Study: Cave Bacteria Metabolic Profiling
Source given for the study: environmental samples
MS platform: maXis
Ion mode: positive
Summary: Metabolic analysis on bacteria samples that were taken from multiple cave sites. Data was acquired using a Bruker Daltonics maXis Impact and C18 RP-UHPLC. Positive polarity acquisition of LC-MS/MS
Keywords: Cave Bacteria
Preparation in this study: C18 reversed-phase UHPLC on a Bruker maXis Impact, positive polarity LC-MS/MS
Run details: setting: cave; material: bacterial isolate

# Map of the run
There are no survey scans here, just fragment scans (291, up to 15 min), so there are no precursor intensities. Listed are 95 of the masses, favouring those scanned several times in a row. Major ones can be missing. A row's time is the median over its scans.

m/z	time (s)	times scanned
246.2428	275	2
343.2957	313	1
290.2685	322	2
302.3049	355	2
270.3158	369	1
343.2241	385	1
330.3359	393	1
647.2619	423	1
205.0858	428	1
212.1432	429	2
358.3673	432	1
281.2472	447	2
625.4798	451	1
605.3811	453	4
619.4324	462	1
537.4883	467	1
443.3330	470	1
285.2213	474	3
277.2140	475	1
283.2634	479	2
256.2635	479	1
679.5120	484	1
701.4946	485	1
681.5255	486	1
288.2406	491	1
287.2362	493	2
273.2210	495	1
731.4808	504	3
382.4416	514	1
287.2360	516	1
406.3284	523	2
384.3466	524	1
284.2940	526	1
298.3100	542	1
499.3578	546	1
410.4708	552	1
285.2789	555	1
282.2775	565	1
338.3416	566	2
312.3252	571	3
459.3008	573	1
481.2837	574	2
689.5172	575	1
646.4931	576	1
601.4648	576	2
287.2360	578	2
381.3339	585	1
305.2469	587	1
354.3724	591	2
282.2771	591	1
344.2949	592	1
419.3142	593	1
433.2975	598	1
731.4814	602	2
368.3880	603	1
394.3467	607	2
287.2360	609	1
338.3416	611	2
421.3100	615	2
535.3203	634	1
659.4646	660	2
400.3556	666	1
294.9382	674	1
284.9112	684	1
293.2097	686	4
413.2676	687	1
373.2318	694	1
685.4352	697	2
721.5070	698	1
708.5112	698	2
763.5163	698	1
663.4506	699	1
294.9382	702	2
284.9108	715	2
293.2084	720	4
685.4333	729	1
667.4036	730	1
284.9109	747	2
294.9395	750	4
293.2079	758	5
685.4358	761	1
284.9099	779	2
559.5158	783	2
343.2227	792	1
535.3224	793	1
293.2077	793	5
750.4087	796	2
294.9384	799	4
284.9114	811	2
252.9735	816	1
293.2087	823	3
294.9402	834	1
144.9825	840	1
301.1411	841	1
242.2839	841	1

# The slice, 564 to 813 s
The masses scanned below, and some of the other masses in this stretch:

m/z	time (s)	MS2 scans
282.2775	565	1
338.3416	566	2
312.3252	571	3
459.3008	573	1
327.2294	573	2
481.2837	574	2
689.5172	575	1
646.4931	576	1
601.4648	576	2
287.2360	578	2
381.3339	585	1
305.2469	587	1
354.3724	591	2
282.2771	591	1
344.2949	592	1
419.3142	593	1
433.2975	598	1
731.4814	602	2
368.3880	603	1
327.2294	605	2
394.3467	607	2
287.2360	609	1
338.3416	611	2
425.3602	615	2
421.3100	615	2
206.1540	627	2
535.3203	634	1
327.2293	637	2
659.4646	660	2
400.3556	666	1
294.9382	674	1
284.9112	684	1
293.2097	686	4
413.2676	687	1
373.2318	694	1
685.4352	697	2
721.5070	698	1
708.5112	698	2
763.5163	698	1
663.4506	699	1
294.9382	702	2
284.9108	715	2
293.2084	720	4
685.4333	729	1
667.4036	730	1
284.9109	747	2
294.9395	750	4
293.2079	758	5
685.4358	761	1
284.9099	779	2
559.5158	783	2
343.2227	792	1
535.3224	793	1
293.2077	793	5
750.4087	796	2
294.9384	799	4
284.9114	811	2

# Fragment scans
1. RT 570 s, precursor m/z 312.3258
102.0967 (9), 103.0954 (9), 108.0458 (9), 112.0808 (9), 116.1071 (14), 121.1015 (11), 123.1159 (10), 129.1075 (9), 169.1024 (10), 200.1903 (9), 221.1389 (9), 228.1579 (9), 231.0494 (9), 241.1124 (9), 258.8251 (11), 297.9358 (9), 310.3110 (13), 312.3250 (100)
Best ion formula, uncertain: C20H42NO+. A better scan would help confirm this.

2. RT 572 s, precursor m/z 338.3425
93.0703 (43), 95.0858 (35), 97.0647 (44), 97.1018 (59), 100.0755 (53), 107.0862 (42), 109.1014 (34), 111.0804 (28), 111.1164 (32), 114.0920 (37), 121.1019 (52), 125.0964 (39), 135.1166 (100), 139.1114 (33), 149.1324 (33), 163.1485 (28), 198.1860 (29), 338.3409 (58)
C22H44NO+; most likely C22H43NO as [M+H]+. No structure assigned. Estimated probability 0.96.
Peaks:
  93.0703 = C7H9+
  95.0858 = C7H11+
  97.0647 = C6H9O+
  97.1018 = C7H13+
  100.0755 = C5H10NO+
  107.0862 = C8H11+
  109.1014 = C8H13+
  111.0804 = C7H11O+
  111.1164 = C8H15+
  114.0920 = C6H12NO+
  121.1019 = C9H13+
  125.0964 = C8H13O+
  135.1166 = C10H15+
  139.1114 = C9H15O+ (loss of C13H29N)
  149.1324 = C11H17+
  163.1485 = C12H19+
  198.1860 = C12H24NO+ (loss of C10H20)
  338.3409 = precursor

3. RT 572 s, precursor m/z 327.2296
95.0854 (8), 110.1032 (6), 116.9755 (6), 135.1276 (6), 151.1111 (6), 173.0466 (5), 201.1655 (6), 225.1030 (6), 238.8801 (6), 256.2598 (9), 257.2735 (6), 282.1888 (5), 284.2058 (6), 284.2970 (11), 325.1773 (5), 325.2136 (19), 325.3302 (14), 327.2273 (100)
Composition C20H32NaO2+; not identified further. Another ion of the same compound would help confirm this.

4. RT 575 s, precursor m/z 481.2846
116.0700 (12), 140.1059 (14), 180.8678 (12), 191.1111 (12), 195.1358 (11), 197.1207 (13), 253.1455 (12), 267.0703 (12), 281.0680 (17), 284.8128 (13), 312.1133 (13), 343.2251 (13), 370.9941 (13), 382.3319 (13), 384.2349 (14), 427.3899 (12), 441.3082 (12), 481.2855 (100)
Composition C28H43NaO3P+; not identified further. Another ion of the same compound would help confirm this.

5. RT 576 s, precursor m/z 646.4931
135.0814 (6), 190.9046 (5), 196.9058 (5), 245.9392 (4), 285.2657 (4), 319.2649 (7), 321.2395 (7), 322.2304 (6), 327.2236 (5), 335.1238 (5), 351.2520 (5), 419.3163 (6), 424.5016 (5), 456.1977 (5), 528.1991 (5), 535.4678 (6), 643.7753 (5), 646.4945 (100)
Best ion formula, uncertain: C37H69NNaO6+. Another ion of the same compound would help confirm this. Estimated probability 0.57.
Peaks:
  135.0814 = C9H11O+
  319.2649 = C21H35O2+
  646.4945 = precursor

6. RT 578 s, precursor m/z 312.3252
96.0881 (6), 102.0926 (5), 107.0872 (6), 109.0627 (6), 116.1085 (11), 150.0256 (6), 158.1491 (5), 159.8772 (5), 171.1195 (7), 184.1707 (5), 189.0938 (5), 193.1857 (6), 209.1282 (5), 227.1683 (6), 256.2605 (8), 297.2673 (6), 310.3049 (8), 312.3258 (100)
Best ion formula, uncertain: C20H42NO+. A better scan would help confirm this.

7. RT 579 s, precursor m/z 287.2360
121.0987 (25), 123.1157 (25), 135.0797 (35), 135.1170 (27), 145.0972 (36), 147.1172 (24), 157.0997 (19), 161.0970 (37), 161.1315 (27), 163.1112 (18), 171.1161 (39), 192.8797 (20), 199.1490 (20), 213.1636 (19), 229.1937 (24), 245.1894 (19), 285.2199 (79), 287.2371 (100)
C20H31O+; most likely C20H30O as [M+H]+. No structure assigned. Estimated probability 0.85.
Peaks:
  123.1157 = C9H15+ (loss of C11H16O)
  135.0797 = C9H11O+ (loss of C11H20)
  135.1170 = C10H15+ (loss of C10H16O)
  147.1172 = C11H15+ (loss of C9H16O)
  157.0997 = C12H13+ (loss of C8H18O)
  161.0970 = C11H13O+ (loss of C9H18)
  161.1315 = C12H17+ (loss of C8H14O)
  163.1112 = C11H15O+ (loss of C9H16)
  171.1161 = C13H15+ (loss of C7H16O)
  199.1490 = C15H19+ (loss of C5H12O)
  213.1636 = C16H21+ (loss of C4H10O)
  229.1937 = C17H25+ (loss of C3H6O)
  245.1894 = C17H25O+ (loss of C3H6)
  287.2371 = precursor
Chance of each structure for C20H30O [M+H]+:
  Ferruginol, CC(C)c1cc2c(cc1O)C1(C)CCCC(C)(C)C1CC2 (0.05)
  Fusoxysporone, C=C1CCC(C(C)C)C2C=C(C)C(=O)CC23C(C)CCC13 (0.04)
  CC1=CC(C)C23CC4(C)CCC(C)(C)C4C2CC(=O)C13C (0.03)
  none of these (0.88)

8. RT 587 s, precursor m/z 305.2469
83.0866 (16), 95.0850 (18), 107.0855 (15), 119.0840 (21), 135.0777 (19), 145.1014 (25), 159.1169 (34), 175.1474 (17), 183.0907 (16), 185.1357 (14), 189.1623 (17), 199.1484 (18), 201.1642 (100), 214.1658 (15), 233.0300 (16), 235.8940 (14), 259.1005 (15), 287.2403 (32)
Composition C20H33O2+; not identified further. Estimated probability 0.99.
Peaks:
  83.0866 = C6H11+
  95.0850 = C7H11+
  107.0855 = C8H11+ (loss of C12H22O2)
  119.0840 = C9H11+ (loss of C11H22O2)
  145.1014 = C11H13+ (loss of C9H20O2)
  159.1169 = C12H15+ (loss of C8H18O2)
  175.1474 = C13H19+ (loss of C7H14O2)
  189.1623 = C14H21+ (loss of C6H12O2)
  201.1642 = C15H21+ (loss of C5H12O2)
  287.2403 = C20H31O+ (loss of H2O)

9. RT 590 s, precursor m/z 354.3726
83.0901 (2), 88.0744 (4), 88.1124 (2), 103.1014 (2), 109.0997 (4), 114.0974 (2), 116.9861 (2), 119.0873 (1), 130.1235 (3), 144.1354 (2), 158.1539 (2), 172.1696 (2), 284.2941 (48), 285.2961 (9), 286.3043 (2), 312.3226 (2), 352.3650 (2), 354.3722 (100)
Likely amylamine-C18:0, CCCCCCCCCCCCCCCCCC(=O)NCCCCC or a close isomer (C23H47NO, [M+H]+). Estimated probability 0.75.
Peaks:
  88.0744 = C4H10NO+
  88.1124 = C5H14N+
  109.0997 = C8H13+
  130.1235 = C7H16NO+
  158.1539 = C9H20NO+ (loss of C14H28)
  172.1696 = C10H22NO+ (loss of C13H26)
  284.2941 = C18H38NO+ (loss of C5H10)
Chance of each structure for C23H47NO [M+H]+:
  amylamine-C18:0, CCCCCCCCCCCCCCCCCC(=O)NCCCCC (0.15)
  N-(3-methylbutyl)octadecanamide, CCCCCCCCCCCCCCCCCC(=O)NCCC(C)C (0.11)
  none of these (0.74)

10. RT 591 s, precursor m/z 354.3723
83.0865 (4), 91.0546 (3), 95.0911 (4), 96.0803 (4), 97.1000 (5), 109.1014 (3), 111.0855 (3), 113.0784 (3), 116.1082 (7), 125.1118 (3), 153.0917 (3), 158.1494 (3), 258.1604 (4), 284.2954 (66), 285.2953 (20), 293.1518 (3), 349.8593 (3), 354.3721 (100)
C23H48NO+; most likely C23H47NO as [M+H]+. No structure assigned. Estimated probability 0.97. Class: Fatty Acyls.
Peaks:
  83.0865 = C6H11+
  96.0803 = C6H10N+
  97.1000 = C7H13+
  109.1014 = C8H13+
  116.1082 = C6H14NO+
  284.2954 = C18H38NO+ (loss of C5H10)
  354.3721 = precursor

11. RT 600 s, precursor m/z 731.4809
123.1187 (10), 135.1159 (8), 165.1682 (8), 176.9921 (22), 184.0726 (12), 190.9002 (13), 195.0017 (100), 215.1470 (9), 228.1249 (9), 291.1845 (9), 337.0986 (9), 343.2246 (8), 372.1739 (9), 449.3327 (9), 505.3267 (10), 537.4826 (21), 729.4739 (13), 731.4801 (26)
C37H73NaO10P+; most likely C37H73O10P as [M+Na]+. No structure assigned. Estimated probability 0.75.
Peaks:
  123.1187 = C9H15+
  176.9921 = C3H7NaO5P+

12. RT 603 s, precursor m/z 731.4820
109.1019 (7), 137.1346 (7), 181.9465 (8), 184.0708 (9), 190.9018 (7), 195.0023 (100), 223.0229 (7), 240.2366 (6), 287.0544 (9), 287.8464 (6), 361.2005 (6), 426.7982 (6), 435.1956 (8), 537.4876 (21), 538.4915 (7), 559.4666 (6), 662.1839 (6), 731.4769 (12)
Best ion formula, uncertain: C37H73NaO10P+.
Peaks:
  109.1019 = C8H13+
  195.0023 = C3H9NaO6P+
  731.4769 = precursor

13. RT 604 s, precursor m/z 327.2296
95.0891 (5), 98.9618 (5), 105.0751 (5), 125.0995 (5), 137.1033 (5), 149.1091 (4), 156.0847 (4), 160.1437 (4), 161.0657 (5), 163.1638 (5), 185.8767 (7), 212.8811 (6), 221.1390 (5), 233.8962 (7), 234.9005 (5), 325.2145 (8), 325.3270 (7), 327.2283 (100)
Best ion formula, uncertain: C20H32NaO2+. Another ion of the same compound would help confirm this.

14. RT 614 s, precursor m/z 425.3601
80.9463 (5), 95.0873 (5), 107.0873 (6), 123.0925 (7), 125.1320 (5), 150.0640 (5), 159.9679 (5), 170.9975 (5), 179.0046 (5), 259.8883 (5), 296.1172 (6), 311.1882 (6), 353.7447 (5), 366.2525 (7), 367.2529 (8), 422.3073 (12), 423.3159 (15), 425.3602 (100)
Fragments with one fitting formula: 125.1320 C9H17+, 123.0925 C7H11N2+, 107.0873 C8H11+, 95.0873 C7H11+. No formula scored well. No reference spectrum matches.

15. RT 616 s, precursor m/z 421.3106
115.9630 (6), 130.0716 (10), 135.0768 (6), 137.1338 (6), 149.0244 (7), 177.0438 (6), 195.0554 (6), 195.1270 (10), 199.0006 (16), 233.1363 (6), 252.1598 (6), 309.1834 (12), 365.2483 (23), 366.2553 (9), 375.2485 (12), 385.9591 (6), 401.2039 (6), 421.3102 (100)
Mass differences fit C4H8 to 365.2483. Fragments with one fitting formula: 137.1338 C10H17+. No formula scored well. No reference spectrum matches.

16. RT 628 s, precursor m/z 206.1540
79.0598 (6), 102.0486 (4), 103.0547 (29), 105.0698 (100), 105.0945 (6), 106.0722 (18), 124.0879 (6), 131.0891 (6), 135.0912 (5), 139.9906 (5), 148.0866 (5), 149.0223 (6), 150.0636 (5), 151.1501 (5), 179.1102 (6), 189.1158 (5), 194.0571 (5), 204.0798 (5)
Best ion formula, uncertain: C13H20NO+. A better scan would help confirm this. Estimated probability 0.88.
Peaks:
  103.0547 = C8H7+ (loss of C5H13NO)
  105.0698 = C8H9+ (loss of C5H11NO)
  151.1501 = C11H19+ (loss of C2HNO)

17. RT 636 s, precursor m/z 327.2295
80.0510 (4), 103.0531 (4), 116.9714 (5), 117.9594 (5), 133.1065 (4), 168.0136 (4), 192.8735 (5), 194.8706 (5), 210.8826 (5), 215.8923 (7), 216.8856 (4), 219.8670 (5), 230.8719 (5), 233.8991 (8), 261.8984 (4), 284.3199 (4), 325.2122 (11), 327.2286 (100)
Fragments with one fitting formula: 80.0510 C5H6N+. No formula scored well. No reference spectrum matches.

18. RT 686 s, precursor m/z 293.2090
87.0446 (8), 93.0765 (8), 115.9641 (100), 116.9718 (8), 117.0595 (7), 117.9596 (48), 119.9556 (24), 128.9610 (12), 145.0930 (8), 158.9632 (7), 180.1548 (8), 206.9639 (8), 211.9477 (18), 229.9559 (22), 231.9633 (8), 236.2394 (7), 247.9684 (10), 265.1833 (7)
Fragments with one fitting formula: 87.0446 C4H7O2+. No formula scored well. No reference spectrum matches.

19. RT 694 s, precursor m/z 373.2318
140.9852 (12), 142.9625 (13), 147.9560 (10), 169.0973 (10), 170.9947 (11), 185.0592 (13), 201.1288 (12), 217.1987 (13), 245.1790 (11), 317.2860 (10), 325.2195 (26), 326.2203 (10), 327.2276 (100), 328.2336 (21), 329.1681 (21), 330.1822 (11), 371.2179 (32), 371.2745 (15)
Mass differences fit CH2O2 to 327.2276. No formula scored well. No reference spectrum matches.

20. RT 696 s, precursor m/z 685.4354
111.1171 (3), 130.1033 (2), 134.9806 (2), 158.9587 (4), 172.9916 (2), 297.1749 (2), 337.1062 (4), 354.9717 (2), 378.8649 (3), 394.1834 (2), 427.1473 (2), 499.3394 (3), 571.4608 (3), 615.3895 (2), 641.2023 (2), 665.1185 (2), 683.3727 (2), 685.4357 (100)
Best ion formula, uncertain: C42H63NaO4P+. Another ion of the same compound would help confirm this.

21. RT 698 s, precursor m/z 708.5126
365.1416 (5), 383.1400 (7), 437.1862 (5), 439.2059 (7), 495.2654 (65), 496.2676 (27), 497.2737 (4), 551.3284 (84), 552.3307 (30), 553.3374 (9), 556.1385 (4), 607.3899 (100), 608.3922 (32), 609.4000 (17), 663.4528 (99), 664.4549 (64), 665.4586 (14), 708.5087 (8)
Mass differences fit C2H7N to 663.4528. Formula candidates: C37H75NO9P+, score 0.13. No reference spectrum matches.

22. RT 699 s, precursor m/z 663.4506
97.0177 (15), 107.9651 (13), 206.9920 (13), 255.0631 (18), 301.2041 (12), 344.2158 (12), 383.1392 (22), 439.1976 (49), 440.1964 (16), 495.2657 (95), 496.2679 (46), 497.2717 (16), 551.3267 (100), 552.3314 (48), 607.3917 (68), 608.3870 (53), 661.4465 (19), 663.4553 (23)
[M+H]+ of C42H63O4P; best candidate, uncertain: Tris(2,4-di-tert-butylphenyl)phosphate, CC(C)(C)c1ccc(OP(=O)(Oc2ccc(C(C)(C)C)cc2C(C)(C)C)Oc2ccc(C(C)(C)C)cc2C(C)(C)C)c(C(C)(C)C)c1. Estimated probability 0.55. Class: Organic phosphoric acids and derivatives.
Peaks:
  383.1392 = C22H24O4P+
  495.2657 = C30H40O4P+ (loss of C12H24)
  551.3267 = C34H48O4P+ (loss of C8H16)
  607.3917 = C38H56O4P+ (loss of C4H8)
  663.4553 = precursor
Chance of each structure for C42H63O4P [M+H]+:
  Tris(2,4-di-tert-butylphenyl)phosphate, CC(C)(C)c1ccc(OP(=O)(Oc2ccc(C(C)(C)C)cc2C(C)(C)C)Oc2ccc(C(C)(C)C)cc2C(C)(C)C)c(C(C)(C)C)c1 (0.55)
  tris(2,6-ditert-butylphenyl) phosphate, CC(C)(C)c1cccc(C(C)(C)C)c1OP(=O)(Oc1c(C(C)(C)C)cccc1C(C)(C)C)Oc1c(C(C)(C)C)cccc1C(C)(C)C (0.05)
  none of these (0.40)

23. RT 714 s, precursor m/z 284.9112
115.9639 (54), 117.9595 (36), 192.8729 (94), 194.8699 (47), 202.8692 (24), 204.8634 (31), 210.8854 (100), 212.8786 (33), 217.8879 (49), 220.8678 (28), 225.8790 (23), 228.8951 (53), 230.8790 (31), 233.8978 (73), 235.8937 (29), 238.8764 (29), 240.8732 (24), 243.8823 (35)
Likely inorganic or metal-containing ion. Estimated probability 0.80.

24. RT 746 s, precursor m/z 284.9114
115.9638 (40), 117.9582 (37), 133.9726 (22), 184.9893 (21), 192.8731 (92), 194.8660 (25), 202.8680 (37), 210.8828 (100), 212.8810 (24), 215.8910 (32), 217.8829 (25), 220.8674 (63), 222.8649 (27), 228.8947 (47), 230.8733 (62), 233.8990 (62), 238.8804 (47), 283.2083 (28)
Likely inorganic or metal-containing ion. A better scan would help confirm this. Estimated probability 0.71.

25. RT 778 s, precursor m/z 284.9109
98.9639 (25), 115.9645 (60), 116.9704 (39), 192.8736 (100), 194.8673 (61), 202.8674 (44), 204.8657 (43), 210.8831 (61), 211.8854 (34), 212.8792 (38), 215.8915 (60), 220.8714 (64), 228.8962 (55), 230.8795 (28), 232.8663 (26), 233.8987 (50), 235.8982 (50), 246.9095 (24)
Likely inorganic or metal-containing ion. A better scan would help confirm this. Estimated probability 0.75.

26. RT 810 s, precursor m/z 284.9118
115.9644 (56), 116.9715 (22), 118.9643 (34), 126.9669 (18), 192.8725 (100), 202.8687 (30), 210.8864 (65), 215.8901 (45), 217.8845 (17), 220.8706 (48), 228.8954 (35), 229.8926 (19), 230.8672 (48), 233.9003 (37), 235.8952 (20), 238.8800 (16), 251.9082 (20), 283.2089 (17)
Likely inorganic or metal-containing ion. Estimated probability 0.80.

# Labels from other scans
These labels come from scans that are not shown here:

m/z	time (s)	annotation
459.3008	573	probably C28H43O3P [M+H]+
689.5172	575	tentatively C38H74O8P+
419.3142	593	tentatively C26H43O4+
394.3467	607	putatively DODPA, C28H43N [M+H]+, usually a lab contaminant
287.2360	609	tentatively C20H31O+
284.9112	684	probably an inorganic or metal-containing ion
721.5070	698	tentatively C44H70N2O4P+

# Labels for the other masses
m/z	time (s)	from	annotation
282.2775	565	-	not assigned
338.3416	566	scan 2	probably C22H43NO [M+H]+
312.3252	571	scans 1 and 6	tentatively C20H42NO+
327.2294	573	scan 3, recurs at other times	probably C20H32NaO2+ (perhaps background, or a peak's tail)
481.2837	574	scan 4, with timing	probably [M+Na]+ of the molecule that gives 459.3008 (C28H43O3P)
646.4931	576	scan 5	tentatively C37H69NNaO6+
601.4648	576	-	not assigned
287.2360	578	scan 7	probably C20H30O [M+H]+
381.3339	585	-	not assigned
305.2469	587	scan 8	C20H33O2+
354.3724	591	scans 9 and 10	likely amylamine-C18:0 or an isomer, C23H47NO [M+H]+
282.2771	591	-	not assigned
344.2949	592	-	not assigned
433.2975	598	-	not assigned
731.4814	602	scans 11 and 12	probably C37H73O10P [M+Na]+
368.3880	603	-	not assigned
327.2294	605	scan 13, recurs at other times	tentatively C20H32NaO2+ (perhaps background, or a peak's tail)
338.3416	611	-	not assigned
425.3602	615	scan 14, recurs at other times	not assigned (perhaps background, or a peak's tail)
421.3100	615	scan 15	not assigned
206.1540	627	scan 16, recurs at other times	tentatively C13H20NO+ (perhaps background, or a peak's tail)
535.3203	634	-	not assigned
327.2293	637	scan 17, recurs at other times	not assigned (perhaps background, or a peak's tail)
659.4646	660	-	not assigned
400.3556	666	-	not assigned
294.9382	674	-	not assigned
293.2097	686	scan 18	not assigned
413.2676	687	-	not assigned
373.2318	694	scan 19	not assigned
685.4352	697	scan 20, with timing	probably [M+Na]+ of the molecule that gives 663.4506 (tentatively Tris(2,4-di-tert-butylphenyl)phosphate), usually a lab contaminant
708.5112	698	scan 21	not assigned
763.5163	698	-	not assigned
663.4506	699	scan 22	tentatively Tris(2,4-di-tert-butylphenyl)phosphate, C42H63O4P [M+H]+, usually a lab contaminant
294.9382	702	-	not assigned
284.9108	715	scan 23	probably an inorganic or metal-containing ion
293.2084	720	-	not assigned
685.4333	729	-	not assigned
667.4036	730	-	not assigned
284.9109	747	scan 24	probably an inorganic or metal-containing ion
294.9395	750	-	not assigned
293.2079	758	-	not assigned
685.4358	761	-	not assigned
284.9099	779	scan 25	probably an inorganic or metal-containing ion
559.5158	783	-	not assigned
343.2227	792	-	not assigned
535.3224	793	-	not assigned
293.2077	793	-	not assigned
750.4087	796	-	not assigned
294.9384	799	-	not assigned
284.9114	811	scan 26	probably an inorganic or metal-containing ion

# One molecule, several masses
- At 573 s, 2 masses probably come from one molecule, C28H43O3P: 459.3008 [M+H]+ and 481.2837 [M+Na]+.
- At 699 s, 2 masses probably come from one molecule, tentatively Tris(2,4-di-tert-butylphenyl)phosphate (C42H63O4P), usually a lab contaminant: 663.4506 [M+H]+ and 685.4352 [M+Na]+.